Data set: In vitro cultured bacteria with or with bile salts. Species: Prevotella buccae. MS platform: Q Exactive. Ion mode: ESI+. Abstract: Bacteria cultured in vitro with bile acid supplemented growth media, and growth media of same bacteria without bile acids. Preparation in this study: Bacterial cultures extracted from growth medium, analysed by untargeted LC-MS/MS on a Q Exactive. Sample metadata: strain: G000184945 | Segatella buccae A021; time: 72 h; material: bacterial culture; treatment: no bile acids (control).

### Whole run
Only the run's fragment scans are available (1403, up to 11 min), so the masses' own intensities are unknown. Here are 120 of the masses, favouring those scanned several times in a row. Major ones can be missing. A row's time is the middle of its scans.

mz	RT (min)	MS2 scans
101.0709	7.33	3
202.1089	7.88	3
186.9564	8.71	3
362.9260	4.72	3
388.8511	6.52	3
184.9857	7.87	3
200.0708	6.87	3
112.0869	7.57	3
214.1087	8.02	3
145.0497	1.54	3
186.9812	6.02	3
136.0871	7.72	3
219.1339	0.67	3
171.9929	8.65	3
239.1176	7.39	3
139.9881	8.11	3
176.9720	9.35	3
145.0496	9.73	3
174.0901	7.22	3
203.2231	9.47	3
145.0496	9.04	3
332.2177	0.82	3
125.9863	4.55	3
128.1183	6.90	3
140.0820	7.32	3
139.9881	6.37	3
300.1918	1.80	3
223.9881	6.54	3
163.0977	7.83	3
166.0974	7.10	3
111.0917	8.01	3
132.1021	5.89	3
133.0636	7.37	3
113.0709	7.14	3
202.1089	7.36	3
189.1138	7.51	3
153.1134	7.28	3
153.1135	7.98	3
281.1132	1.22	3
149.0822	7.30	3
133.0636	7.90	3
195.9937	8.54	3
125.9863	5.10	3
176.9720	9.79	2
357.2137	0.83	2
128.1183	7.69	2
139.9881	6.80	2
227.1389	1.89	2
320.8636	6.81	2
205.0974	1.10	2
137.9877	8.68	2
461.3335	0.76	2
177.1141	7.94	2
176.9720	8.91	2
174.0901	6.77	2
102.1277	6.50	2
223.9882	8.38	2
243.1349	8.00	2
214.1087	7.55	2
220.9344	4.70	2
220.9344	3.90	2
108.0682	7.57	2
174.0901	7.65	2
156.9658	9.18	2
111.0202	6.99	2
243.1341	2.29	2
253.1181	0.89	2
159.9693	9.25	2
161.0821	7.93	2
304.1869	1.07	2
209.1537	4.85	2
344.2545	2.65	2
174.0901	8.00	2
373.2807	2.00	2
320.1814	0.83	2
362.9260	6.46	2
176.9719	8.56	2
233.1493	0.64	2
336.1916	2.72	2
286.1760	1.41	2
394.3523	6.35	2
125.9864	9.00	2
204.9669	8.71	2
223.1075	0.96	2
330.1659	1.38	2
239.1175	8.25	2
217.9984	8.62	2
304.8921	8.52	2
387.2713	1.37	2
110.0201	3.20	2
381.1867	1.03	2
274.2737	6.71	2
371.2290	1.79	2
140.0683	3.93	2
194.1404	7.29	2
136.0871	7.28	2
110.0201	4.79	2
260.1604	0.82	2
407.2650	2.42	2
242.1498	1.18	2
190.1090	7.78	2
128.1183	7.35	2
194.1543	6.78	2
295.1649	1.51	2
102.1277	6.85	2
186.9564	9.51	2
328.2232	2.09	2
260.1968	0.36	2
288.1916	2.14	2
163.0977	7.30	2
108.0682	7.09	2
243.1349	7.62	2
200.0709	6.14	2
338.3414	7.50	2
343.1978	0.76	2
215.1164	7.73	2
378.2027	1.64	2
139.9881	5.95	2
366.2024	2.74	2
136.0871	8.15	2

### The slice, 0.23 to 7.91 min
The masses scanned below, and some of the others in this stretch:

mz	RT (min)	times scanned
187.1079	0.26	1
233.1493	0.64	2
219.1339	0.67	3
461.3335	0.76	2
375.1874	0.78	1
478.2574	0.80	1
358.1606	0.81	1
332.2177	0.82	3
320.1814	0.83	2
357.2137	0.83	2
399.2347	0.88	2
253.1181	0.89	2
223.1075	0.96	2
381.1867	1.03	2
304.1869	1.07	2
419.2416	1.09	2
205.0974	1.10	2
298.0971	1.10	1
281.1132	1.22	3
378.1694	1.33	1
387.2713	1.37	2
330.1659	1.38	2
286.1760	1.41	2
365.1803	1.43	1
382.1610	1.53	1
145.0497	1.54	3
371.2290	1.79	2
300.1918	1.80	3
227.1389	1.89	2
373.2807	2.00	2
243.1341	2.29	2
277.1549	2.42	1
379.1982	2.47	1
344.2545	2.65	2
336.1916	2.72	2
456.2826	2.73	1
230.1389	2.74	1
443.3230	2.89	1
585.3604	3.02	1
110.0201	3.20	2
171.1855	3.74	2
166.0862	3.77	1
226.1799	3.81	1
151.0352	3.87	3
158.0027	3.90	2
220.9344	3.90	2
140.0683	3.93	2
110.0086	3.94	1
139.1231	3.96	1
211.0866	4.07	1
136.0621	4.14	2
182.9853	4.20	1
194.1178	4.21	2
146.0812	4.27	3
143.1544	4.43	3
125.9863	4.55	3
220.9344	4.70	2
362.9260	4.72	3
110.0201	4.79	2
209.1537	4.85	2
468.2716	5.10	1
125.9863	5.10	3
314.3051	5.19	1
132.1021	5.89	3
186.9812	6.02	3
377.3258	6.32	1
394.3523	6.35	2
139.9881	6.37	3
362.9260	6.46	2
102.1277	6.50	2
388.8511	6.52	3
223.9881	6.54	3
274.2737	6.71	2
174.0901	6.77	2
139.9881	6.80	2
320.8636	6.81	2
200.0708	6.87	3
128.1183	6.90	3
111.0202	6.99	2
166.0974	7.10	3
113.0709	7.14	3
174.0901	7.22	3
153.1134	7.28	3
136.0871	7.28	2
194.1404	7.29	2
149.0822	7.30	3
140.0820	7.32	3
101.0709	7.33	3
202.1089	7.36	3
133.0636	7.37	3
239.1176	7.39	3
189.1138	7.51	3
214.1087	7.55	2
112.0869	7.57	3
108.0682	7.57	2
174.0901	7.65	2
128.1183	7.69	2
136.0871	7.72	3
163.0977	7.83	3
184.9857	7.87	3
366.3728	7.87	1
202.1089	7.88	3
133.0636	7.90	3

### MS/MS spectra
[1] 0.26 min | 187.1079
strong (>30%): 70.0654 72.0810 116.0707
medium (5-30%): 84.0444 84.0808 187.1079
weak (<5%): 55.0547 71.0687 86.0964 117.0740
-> Composition C8H15N2O3+; not identified further. (p = 1.00). Likely class: Carboxylic acids and derivatives.
Peaks: m/z 55.0547 C4H7+ (loss of C4H8N2O3); m/z 70.0654 C4H8N+ (loss of C4H7NO3); m/z 72.0810 C4H10N+ (loss of C4H5NO3); m/z 84.0444 C4H6NO+ (loss of C4H9NO2); m/z 84.0808 C5H10N+ (loss of C3H5NO3); m/z 116.0707 C5H10NO2+ (loss of C3H5NO); m/z 187.1079 precursor

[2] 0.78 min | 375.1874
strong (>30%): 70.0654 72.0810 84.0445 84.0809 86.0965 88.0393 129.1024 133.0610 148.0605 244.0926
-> [M+H]+ of C15H26N4O7; a weak lead is Leu-Asp-Gln, CC(C)CC(N)C(=O)NC(CC(=O)O)C(=O)NC(CCC(N)=O)C(=O)O or something close to it. (p = 0.52).
Peaks: m/z 70.0654 C4H8N+; m/z 72.0810 C4H10N+; m/z 84.0445 C4H6NO+; m/z 84.0809 C5H10N+; m/z 86.0965 C5H12N+; m/z 88.0393 C3H6NO2+; m/z 129.1024 C6H13N2O+; m/z 133.0610 C4H9N2O3+; m/z 148.0605 C5H10NO4+; m/z 244.0926 C9H14N3O5+ (loss of C6H13NO2)

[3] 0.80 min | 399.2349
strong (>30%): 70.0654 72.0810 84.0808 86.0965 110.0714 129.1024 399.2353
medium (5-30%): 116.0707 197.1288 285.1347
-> Likely formula C17H30N6O5 ([M+H]+, ion C17H31N6O5+). (p = 0.83).
Peaks: m/z 70.0654 C4H8N+; m/z 72.0810 C4H10N+; m/z 84.0808 C5H10N+; m/z 86.0965 C5H12N+; m/z 110.0714 C5H8N3+; m/z 116.0707 C5H10NO2+; m/z 129.1024 C6H13N2O+; m/z 197.1288 C10H17N2O2+; m/z 285.1347 C15H17N4O2+; m/z 399.2353 precursor

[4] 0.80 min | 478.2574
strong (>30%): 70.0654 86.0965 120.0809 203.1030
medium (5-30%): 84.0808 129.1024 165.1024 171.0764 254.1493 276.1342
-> Low-mass fragments fit 171.0764 C7H11N2O3+, 165.1024 C9H13N2O+, 129.1024 C6H13N2O+, 120.0809 C8H10N+, 86.0965 C5H12N+, 84.0808 C5H10N+, 70.0654 C4H8N+.

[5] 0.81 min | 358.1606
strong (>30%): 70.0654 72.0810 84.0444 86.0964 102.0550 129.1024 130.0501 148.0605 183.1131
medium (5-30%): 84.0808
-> Appears at about the same time as scan 2, and together they fit one molecule, C15H26N4O7, as [M+H]+ there and [M+H-NH3]+ here. That would make the ion C15H24N3O7+.
Peaks: m/z 70.0654 C4H8N+; m/z 72.0810 C4H10N+; m/z 84.0444 C4H6NO+; m/z 84.0808 C5H10N+; m/z 86.0964 C5H12N+; m/z 102.0550 C4H8NO2+; m/z 129.1024 C6H13N2O+; m/z 130.0501 C5H8NO3+; m/z 148.0605 C5H10NO4+; m/z 183.1131 C9H15N2O2+ (loss of C6H9NO5)

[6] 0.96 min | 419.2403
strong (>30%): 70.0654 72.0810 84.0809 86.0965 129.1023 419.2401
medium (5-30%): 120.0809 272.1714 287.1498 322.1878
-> Likely formula C20H30N6O4 ([M+H]+, ion C20H31N6O4+). (p = 0.91).
Possible structures for C20H30N6O4 [M+H]+ (probability): Pro-Arg-Phe, NC(N)=NCCCC(NC(=O)C1CCCN1)C(=O)NC(Cc1ccccc1)C(=O)O, p=0.19; something else, p=0.81
Peaks: m/z 70.0654 C4H8N+; m/z 72.0810 C4H10N+; m/z 84.0809 C5H10N+; m/z 86.0965 C5H12N+; m/z 120.0809 C8H10N+; m/z 129.1023 C6H13N2O+; m/z 272.1714 C11H22N5O3+ (loss of C9H9NO); m/z 287.1498 C15H19N4O2+ (loss of C5H12N2O2); m/z 322.1878 C15H24N5O3+ (loss of C5H7NO); m/z 419.2401 precursor

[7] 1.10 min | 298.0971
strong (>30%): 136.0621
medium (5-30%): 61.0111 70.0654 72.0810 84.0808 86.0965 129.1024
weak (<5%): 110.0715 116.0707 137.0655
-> Level 3: C11H15N5O3S | [M+H]+ | 5'-methylthioadenosine or isomer | CSCC1OC(n2cnc3c(N)ncnc32)C(O)C1O.
Peaks: m/z 61.0111 C2H5S+; m/z 136.0621 C5H6N5+ (loss of C6H10O3S)

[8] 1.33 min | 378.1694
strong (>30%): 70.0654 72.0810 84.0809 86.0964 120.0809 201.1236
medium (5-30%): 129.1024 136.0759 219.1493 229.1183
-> Likely formula C15H27N3O6S ([M+H]+, ion C15H28N3O6S+). (p = 0.98).
Possible structures for C15H27N3O6S [M+H]+ (probability): Val-Glu-Met, CSCCC(NC(=O)C(CCC(=O)O)NC(=O)C(N)C(C)C)C(=O)O, p=0.50; something else, p=0.50
Peaks: m/z 70.0654 C4H8N+; m/z 72.0810 C4H10N+; m/z 84.0809 C5H10N+; m/z 86.0964 C5H12N+; m/z 120.0809 C8H10N+; m/z 129.1024 C6H13N2O+; m/z 136.0759 C8H10NO+; m/z 201.1236 C9H17N2O3+ (loss of C6H11NO3S); m/z 219.1493 C13H19N2O+; m/z 229.1183 C10H17N2O4+ (loss of C5H11NO2S)

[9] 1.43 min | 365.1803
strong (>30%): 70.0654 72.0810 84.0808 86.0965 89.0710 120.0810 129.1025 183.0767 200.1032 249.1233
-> Likely formula C17H24N4O5 ([M+H]+, ion C17H25N4O5+). (p = 0.90).
Possible structures for C17H24N4O5 [M+H]+ (probability): Ala-Gln-Phe, CC(N)C(=O)NC(CCC(N)=O)C(=O)NC(Cc1ccccc1)C(=O)O, p=0.49; something else, p=0.51
Peaks: m/z 70.0654 C4H8N+; m/z 72.0810 C4H10N+; m/z 84.0808 C5H10N+; m/z 86.0965 C5H12N+; m/z 89.0710 C3H9N2O+; m/z 120.0810 C8H10N+; m/z 129.1025 C6H13N2O+; m/z 183.0767 C8H11N2O3+ (loss of C9H14N2O2); m/z 200.1032 C8H14N3O3+ (loss of C9H11NO2); m/z 249.1233 C13H17N2O3+ (loss of C4H8N2O2)

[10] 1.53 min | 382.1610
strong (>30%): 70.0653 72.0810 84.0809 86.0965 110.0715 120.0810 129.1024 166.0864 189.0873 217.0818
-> Likely formula C17H23N3O7 ([M+H]+, ion C17H24N3O7+). (p = 0.96).
Possible structures for C17H23N3O7 [M+H]+ (probability): Asp-Thr-Phe, CC(O)C(NC(=O)C(N)CC(=O)O)C(=O)NC(Cc1ccccc1)C(=O)O, p=0.09; Ser-Glu-Phe, NC(CO)C(=O)NC(CCC(=O)O)C(=O)NC(Cc1ccccc1)C(=O)O, p=0.07; Glu-Ser-Phe, NC(CCC(=O)O)C(=O)NC(CO)C(=O)NC(Cc1ccccc1)C(=O)O, p=0.04; something else, p=0.80
Peaks: m/z 70.0653 C4H8N+; m/z 72.0810 C4H10N+; m/z 84.0809 C5H10N+; m/z 86.0965 C5H12N+; m/z 110.0715 C5H8N3+; m/z 120.0810 C8H10N+; m/z 129.1024 C6H13N2O+; m/z 166.0864 C9H12NO2+; m/z 189.0873 C7H13N2O4+ (loss of C10H11NO3); m/z 217.0818 C8H13N2O5+ (loss of C9H11NO2)

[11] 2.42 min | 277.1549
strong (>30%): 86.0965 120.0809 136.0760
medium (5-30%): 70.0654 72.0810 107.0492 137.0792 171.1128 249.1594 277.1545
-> Composition C15H21N2O3+; not identified further. (p = 1.00).
Peaks: m/z 70.0654 C4H8N+; m/z 72.0810 C4H10N+; m/z 86.0965 C5H12N+ (loss of C10H9NO3); m/z 107.0492 C7H7O+ (loss of C8H14N2O2); m/z 120.0809 C8H10N+ (loss of C7H11NO3); m/z 136.0760 C8H10NO+ (loss of C7H11NO2); m/z 171.1128 C8H15N2O2+ (loss of C7H6O); m/z 249.1594 C14H21N2O2+ (loss of CO); m/z 277.1545 precursor

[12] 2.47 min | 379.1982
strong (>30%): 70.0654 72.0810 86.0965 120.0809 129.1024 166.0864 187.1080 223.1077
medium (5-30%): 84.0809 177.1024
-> Likely formula C18H26N4O5 ([M+H]+, ion C18H27N4O5+). (p = 0.98). Likely class: Polypeptides.
Possible structures for C18H26N4O5 [M+H]+ (probability): CC(C)C(NC(=O)CN)C(=O)NCC(=O)NC(Cc1ccccc1)C(=O)O (in silico), p=0.21; something else, p=0.79
Peaks: m/z 70.0654 C4H8N+; m/z 72.0810 C4H10N+; m/z 84.0809 C5H10N+; m/z 86.0965 C5H12N+; m/z 120.0809 C8H10N+; m/z 129.1024 C6H13N2O+; m/z 166.0864 C9H12NO2+; m/z 177.1024 C10H13N2O+; m/z 187.1080 C8H15N2O3+ (loss of C10H12N2O2); m/z 223.1077 C11H15N2O3+ (loss of C7H12N2O2)

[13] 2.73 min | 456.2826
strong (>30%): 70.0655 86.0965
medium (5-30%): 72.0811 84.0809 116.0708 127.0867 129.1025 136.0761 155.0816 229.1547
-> Composition C21H38N5O6+; not identified further. (p = 0.99).
Peaks: m/z 70.0655 C4H8N+; m/z 72.0811 C4H10N+; m/z 84.0809 C5H10N+; m/z 86.0965 C5H12N+; m/z 116.0708 C5H10NO2+; m/z 127.0867 C6H11N2O+; m/z 129.1025 C6H13N2O+; m/z 136.0761 C8H10NO+; m/z 155.0816 C7H11N2O2+; m/z 229.1547 C11H21N2O3+

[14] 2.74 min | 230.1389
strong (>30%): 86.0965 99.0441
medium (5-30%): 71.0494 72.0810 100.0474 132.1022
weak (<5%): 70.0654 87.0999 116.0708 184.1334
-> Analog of C4:0 N-Acyl Leucine (CCCC(=O)NC(CC(C)C)C(=O)O); mass difference +27.9949, +CO. Likely C11H19NO4, observed as [M+H]+. Treat the relationship as a lead only.
Peaks: m/z 71.0494 C4H7O+ (loss of C7H13NO3); m/z 72.0810 C4H10N+ (loss of C7H10O4); m/z 86.0965 C5H12N+ (loss of C6H8O4); m/z 99.0441 C5H7O2+ (loss of C6H13NO2); m/z 132.1022 C6H14NO2+ (loss of C5H6O2); m/z 184.1334 C10H18NO2+ (loss of CH2O2)

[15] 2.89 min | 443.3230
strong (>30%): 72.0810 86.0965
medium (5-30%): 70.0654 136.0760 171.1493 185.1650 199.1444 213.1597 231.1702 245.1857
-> Likely formula C22H42N4O5 ([M+H]+, ion C22H43N4O5+). (p = 0.99). Likely class: Polypeptides.
Peaks: m/z 70.0654 C4H8N+; m/z 72.0810 C4H10N+; m/z 86.0965 C5H12N+; m/z 136.0760 C8H10NO+; m/z 171.1493 C9H19N2O+; m/z 185.1650 C10H21N2O+; m/z 199.1444 C10H19N2O2+; m/z 213.1597 C11H21N2O2+; m/z 231.1702 C11H23N2O3+; m/z 245.1857 C12H25N2O3+ (loss of C10H18N2O2)

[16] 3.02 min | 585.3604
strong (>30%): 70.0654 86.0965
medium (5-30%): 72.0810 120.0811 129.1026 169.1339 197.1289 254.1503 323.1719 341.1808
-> Likely formula C27H48N6O8 ([M+H]+, ion C27H49N6O8+). (p = 0.87).
Peaks: m/z 70.0654 C4H8N+; m/z 72.0810 C4H10N+; m/z 86.0965 C5H12N+; m/z 120.0811 C8H10N+; m/z 129.1026 C6H13N2O+; m/z 169.1339 C9H17N2O+; m/z 197.1289 C10H17N2O2+; m/z 254.1503 C12H20N3O3+; m/z 323.1719 C15H23N4O4+

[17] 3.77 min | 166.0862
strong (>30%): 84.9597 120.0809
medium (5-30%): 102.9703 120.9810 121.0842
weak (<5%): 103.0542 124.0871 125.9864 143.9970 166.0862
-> Composition C9H12NO2+; not identified further. A better scan would help confirm this. Much of the strong signal is not assigned to this ion.

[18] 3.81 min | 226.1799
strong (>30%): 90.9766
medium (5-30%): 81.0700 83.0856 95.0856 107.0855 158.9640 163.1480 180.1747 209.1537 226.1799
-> Tentative composition C13H24NO2+. Much of the strong signal is not assigned to this ion.

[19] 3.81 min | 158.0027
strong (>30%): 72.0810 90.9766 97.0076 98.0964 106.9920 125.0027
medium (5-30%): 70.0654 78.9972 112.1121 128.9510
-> No confident match or formula.

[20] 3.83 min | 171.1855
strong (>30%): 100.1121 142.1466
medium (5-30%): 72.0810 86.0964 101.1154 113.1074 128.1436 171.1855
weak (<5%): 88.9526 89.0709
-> Likely formula C10H22N2 ([M+H]+, ion C10H23N2+). (p = 0.89).
Possible structures for C10H22N2 [M+H]+ (probability): N,N,N',N'-tetraethylethene-1,2-diamine, CCN(C=CN(CC)CC)CC, p=0.17; something else, p=0.83
Peaks: m/z 72.0810 C4H10N+ (loss of C6H13N); m/z 86.0964 C5H12N+ (loss of C5H11N); m/z 100.1121 C6H14N+ (loss of C4H9N); m/z 113.1074 C6H13N2+ (loss of C4H10); m/z 128.1436 C8H18N+ (loss of C2H5N); m/z 171.1855 precursor

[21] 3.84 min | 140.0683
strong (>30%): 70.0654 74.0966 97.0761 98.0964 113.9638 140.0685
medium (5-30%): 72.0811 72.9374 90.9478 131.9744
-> Low-mass fragments fit 72.0811 C4H10N+, 70.0654 C4H8N+.

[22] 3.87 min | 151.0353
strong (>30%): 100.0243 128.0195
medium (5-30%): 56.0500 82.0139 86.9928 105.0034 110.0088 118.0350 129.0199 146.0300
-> Likely magnesium adduct ion: MgC5H7N2O2+. (p = 0.79)

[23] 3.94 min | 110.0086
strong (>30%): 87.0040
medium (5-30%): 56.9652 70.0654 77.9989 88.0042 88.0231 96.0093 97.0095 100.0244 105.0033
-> Likely magnesium adduct ion: MgC3H4NO2+. (p = 0.94)

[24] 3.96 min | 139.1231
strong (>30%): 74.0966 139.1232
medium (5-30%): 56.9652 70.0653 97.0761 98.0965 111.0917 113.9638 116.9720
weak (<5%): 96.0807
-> Tentative composition C8H15N2+. Possibly formed in the source. (p = 0.76).
Peaks: m/z 70.0653 C4H8N+ (loss of C4H7N); m/z 74.0966 C4H12N+ (loss of C4H3N); m/z 96.0807 C6H10N+ (loss of C2H5N); m/z 97.0761 C5H9N2+ (loss of C3H6); m/z 98.0965 C6H12N+ (loss of C2H3N); m/z 111.0917 C6H11N2+ (loss of C2H4); m/z 139.1232 precursor

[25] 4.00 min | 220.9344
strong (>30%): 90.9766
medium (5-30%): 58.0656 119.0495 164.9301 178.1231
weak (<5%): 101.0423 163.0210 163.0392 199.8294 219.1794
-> Reads as inorganic or metal-containing ion. A better scan would help confirm this. (p = 0.78)

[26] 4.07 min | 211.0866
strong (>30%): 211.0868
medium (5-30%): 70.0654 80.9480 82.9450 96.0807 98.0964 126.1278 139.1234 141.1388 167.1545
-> Tentative composition C13H11N2O+. The call may need more than this one scan.

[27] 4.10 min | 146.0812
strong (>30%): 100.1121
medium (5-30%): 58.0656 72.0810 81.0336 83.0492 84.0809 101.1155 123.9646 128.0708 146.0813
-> Tentative composition C6H12NO3+. Much of the strong signal is not assigned to this ion.

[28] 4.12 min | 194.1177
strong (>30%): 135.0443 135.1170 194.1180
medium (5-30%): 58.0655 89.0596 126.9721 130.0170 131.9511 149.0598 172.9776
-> Likely formula C11H15NO2 ([M+H]+, ion C11H16NO2+). A better scan would help confirm this. (p = 0.82).
Peaks: m/z 58.0655 C3H8N+ (loss of C8H8O2); m/z 135.0443 C8H7O2+ (loss of C3H9N); m/z 135.1170 C10H15+ (loss of CHNO2); m/z 149.0598 C9H9O2+ (loss of C2H7N); m/z 194.1180 precursor

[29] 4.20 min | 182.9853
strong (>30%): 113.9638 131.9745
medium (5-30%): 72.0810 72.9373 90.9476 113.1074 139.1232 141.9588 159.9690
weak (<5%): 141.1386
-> Reads as inorganic or metal-containing ion. (p = 0.80)

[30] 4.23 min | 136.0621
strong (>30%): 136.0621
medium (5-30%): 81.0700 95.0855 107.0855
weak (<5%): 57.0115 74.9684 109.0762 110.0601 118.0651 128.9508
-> Tentative composition C5H6N5+. A better scan would help confirm this.

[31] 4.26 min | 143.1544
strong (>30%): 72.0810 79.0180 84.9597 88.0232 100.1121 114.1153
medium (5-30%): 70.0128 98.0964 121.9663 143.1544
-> Likely formula C8H18N2 ([M+H]+, ion C8H19N2+). (p = 0.81).
Peaks: m/z 72.0810 C4H10N+ (loss of C4H9N); m/z 98.0964 C6H12N+ (loss of C2H7N); m/z 100.1121 C6H14N+ (loss of C2H5N); m/z 143.1544 precursor

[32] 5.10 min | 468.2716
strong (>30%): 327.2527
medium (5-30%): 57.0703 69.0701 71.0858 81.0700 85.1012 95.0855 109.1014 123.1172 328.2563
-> Composition C21H43NO8P+; not identified further. (p = 1.00). Likely class: Glycerophospholipids.
Peaks: m/z 57.0703 C4H9+; m/z 69.0701 C5H9+; m/z 71.0858 C5H11+; m/z 81.0700 C6H9+; m/z 85.1012 C6H13+; m/z 95.0855 C7H11+; m/z 109.1014 C8H13+; m/z 123.1172 C9H15+; m/z 327.2527 C19H35O4+ (loss of C2H8NO4P)

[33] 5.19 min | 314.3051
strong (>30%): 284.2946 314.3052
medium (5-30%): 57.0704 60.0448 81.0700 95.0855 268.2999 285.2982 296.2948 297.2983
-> Composition C19H40NO2+; not identified further. (p = 1.00).
Possible structures for C19H39NO2 [M+H]+ (probability): 2-amino-1-hydroxynonadecan-3-one, CCCCCCCCCCCCCCCCC(=O)C(N)CO, p=0.10; something else, p=0.90
Peaks: m/z 57.0704 C4H9+; m/z 60.0448 C2H6NO+; m/z 81.0700 C6H9+; m/z 95.0855 C7H11+; m/z 268.2999 C18H38N+ (loss of CH2O2); m/z 284.2946 C18H38NO+ (loss of CH2O); m/z 296.2948 C19H38NO+ (loss of H2O); m/z 314.3052 precursor

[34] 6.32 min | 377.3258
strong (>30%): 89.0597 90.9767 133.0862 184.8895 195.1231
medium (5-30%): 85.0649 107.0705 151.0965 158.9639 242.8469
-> Likely formula C21H44O5 ([M+H]+, ion C21H45O5+). (p = 0.96). Likely class: Organooxygen compounds.
Possible structures for C21H44O5 [M+H]+ (probability): 2-[2-[2-(2-tridecoxyethoxy)ethoxy]ethoxy]ethanol, CCCCCCCCCCCCCOCCOCCOCCOCCO, p=0.46; 2-[2-[2-[2-(11-methyldodecoxy)ethoxy]ethoxy]ethoxy]ethanol, CC(C)CCCCCCCCCCOCCOCCOCCOCCO, p=0.03; something else, p=0.51
Peaks: m/z 85.0649 C5H9O+; m/z 107.0705 C4H11O3+; m/z 151.0965 C6H15O4+; m/z 195.1231 C8H19O5+ (loss of C13H26)

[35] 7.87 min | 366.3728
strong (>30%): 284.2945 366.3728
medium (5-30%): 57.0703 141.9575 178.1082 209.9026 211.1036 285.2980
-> Composition C24H48NO+; not identified further. (p = 0.96).
Possible structures for C24H47NO [M+H]+ (probability): N-cyclohexyloctadecanamide, CCCCCCCCCCCCCCCCCC(=O)NC1CCCCC1, p=0.20; N-cyclohexyl-7-ethyl-2-pentylundecanamide, CCCCCC(CCCCC(CC)CCCC)C(=O)NC1CCCCC1, p=0.04; something else, p=0.76
Peaks: m/z 57.0703 C4H9+; m/z 284.2945 C18H38NO+ (loss of C6H10); m/z 366.3728 precursor

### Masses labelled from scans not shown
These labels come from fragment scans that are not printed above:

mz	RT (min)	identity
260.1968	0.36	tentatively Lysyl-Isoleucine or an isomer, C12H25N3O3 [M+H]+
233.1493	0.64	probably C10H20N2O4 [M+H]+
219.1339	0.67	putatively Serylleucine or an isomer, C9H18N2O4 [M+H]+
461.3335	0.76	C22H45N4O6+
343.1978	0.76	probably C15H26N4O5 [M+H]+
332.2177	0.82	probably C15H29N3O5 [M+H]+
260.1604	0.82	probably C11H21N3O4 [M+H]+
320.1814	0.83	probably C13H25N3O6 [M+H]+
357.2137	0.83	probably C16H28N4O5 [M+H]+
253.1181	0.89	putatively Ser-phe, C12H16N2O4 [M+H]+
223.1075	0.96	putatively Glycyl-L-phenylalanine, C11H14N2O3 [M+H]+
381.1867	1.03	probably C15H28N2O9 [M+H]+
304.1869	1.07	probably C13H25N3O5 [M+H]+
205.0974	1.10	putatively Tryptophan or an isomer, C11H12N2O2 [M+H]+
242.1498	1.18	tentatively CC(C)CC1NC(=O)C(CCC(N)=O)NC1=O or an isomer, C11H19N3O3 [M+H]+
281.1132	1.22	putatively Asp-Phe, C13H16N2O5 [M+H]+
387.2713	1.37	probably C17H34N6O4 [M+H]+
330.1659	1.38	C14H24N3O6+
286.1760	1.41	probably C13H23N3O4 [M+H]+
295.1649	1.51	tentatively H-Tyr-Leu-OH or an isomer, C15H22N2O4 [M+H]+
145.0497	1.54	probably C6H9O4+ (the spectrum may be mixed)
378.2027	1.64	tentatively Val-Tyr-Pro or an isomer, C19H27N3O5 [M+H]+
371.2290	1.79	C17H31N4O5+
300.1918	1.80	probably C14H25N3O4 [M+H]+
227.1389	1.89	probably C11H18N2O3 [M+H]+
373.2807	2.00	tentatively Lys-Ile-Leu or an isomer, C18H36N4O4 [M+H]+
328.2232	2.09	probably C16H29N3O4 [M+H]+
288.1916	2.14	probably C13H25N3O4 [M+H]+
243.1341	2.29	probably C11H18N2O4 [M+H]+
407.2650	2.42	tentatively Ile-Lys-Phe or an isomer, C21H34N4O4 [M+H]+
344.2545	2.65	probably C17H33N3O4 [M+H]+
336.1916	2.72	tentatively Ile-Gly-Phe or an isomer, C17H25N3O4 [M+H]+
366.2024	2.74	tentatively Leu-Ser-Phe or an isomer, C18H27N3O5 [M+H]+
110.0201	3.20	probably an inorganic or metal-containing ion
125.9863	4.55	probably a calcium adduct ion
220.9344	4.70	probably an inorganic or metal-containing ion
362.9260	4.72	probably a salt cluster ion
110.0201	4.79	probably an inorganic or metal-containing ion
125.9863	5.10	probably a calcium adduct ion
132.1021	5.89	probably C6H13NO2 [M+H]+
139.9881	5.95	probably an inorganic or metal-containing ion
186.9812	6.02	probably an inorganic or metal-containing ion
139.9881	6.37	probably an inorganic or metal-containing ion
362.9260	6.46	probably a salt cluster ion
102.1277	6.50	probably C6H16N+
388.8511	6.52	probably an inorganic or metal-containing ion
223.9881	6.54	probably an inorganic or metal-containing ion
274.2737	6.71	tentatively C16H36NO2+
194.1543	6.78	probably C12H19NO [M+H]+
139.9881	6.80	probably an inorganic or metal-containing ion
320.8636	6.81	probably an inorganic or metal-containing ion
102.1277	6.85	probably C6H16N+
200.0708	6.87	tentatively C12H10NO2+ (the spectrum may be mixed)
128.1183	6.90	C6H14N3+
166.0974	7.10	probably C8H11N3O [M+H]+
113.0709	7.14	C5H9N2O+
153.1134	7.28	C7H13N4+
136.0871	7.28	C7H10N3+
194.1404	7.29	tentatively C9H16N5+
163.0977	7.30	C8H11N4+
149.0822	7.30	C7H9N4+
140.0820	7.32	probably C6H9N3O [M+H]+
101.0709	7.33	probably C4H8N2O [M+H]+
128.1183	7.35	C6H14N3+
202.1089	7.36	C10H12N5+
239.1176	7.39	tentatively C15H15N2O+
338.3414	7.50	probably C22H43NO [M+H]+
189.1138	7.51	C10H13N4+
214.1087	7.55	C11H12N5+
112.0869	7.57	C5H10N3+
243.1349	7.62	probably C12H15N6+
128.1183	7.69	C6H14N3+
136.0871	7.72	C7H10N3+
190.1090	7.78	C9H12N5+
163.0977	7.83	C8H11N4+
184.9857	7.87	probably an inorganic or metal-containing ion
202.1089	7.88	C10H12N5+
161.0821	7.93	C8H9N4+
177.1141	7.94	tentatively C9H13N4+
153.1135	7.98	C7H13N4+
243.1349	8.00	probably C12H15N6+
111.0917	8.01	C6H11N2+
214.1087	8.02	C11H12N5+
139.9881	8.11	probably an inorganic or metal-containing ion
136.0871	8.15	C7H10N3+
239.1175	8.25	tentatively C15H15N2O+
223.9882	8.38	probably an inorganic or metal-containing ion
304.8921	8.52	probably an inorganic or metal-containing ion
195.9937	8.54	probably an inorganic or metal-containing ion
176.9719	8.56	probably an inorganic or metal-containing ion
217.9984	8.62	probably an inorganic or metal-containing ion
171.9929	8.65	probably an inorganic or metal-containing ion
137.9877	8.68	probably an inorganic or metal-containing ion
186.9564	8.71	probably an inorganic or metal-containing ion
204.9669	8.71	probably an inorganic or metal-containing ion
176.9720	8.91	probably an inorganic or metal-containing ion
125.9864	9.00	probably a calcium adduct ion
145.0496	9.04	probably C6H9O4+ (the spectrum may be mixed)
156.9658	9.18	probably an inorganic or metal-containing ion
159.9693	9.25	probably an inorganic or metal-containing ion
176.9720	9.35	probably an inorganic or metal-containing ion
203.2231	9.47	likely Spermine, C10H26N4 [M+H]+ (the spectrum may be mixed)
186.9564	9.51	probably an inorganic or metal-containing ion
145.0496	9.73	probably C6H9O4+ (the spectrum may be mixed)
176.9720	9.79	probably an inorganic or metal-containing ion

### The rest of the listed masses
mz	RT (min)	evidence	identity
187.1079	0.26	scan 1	C8H15N2O3+
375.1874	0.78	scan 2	tentatively Leu-Asp-Gln or an isomer, C15H26N4O7 [M+H]+
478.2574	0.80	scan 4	not assigned
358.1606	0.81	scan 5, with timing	probably [M+H-NH3]+ of the molecule that gives 375.1874 (tentatively Leu-Asp-Gln or an isomer)
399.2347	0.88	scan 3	probably C17H30N6O5 [M+H]+
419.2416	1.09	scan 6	probably C20H30N6O4 [M+H]+
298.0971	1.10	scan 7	tentatively 5'-methylthioadenosine or an isomer, C11H15N5O3S [M+H]+
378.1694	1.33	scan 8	probably C15H27N3O6S [M+H]+
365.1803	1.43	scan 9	probably C17H24N4O5 [M+H]+
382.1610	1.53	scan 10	probably C17H23N3O7 [M+H]+
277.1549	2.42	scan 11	C15H21N2O3+
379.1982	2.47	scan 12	probably C18H26N4O5 [M+H]+
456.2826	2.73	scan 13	C21H38N5O6+
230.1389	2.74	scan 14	probably C11H19NO4 [M+H]+
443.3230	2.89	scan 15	probably C22H42N4O5 [M+H]+
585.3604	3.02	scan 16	probably C27H48N6O8 [M+H]+
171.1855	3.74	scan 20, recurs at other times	probably C10H22N2 [M+H]+ (perhaps background, or a peak's tail)
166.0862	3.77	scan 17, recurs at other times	probably C9H12NO2+ (the spectrum may be mixed) (perhaps background, or a peak's tail)
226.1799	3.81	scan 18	tentatively C13H24NO2+ (the spectrum may be mixed)
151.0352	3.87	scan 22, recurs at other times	probably a magnesium adduct ion (perhaps background, or a peak's tail)
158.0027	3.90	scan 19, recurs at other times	not assigned (perhaps background, or a peak's tail)
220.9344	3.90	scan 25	probably an inorganic or metal-containing ion
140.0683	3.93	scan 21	not assigned
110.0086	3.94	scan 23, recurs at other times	probably a magnesium adduct ion (perhaps background, or a peak's tail)
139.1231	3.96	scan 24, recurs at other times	tentatively C8H15N2+ (perhaps background, or a peak's tail)
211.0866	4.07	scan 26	tentatively C13H11N2O+
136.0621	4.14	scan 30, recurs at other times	tentatively C5H6N5+ (perhaps background, or a peak's tail)
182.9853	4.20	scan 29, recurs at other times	probably an inorganic or metal-containing ion (perhaps background, or a peak's tail)
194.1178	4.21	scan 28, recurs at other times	probably C11H15NO2 [M+H]+ (perhaps background, or a peak's tail)
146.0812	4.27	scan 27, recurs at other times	tentatively C6H12NO3+ (the spectrum may be mixed) (perhaps background, or a peak's tail)
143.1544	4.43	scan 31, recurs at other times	probably C8H18N2 [M+H]+ (perhaps background, or a peak's tail)
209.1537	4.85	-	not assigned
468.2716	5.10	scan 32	C21H43NO8P+
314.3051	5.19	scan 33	C19H40NO2+
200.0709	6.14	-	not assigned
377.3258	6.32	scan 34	probably C21H44O5 [M+H]+
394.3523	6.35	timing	probably [M+NH4]+ of the molecule that gives 377.3258 (C21H44O5)
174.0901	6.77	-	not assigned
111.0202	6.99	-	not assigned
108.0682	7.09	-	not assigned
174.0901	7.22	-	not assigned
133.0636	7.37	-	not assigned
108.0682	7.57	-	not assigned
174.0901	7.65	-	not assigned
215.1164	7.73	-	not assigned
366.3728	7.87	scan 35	C24H48NO+
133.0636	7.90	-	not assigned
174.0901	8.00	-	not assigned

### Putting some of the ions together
- At 0.78 min, 2 masses probably come from one molecule, tentatively Leu-Asp-Gln or an isomer (C15H26N4O7): 375.1874 [M+H]+ and 358.1606 [M+H-NH3]+.
- At 6.32 min, 2 masses probably come from one molecule, C21H44O5: 377.3258 [M+H]+ and 394.3523 [M+NH4]+.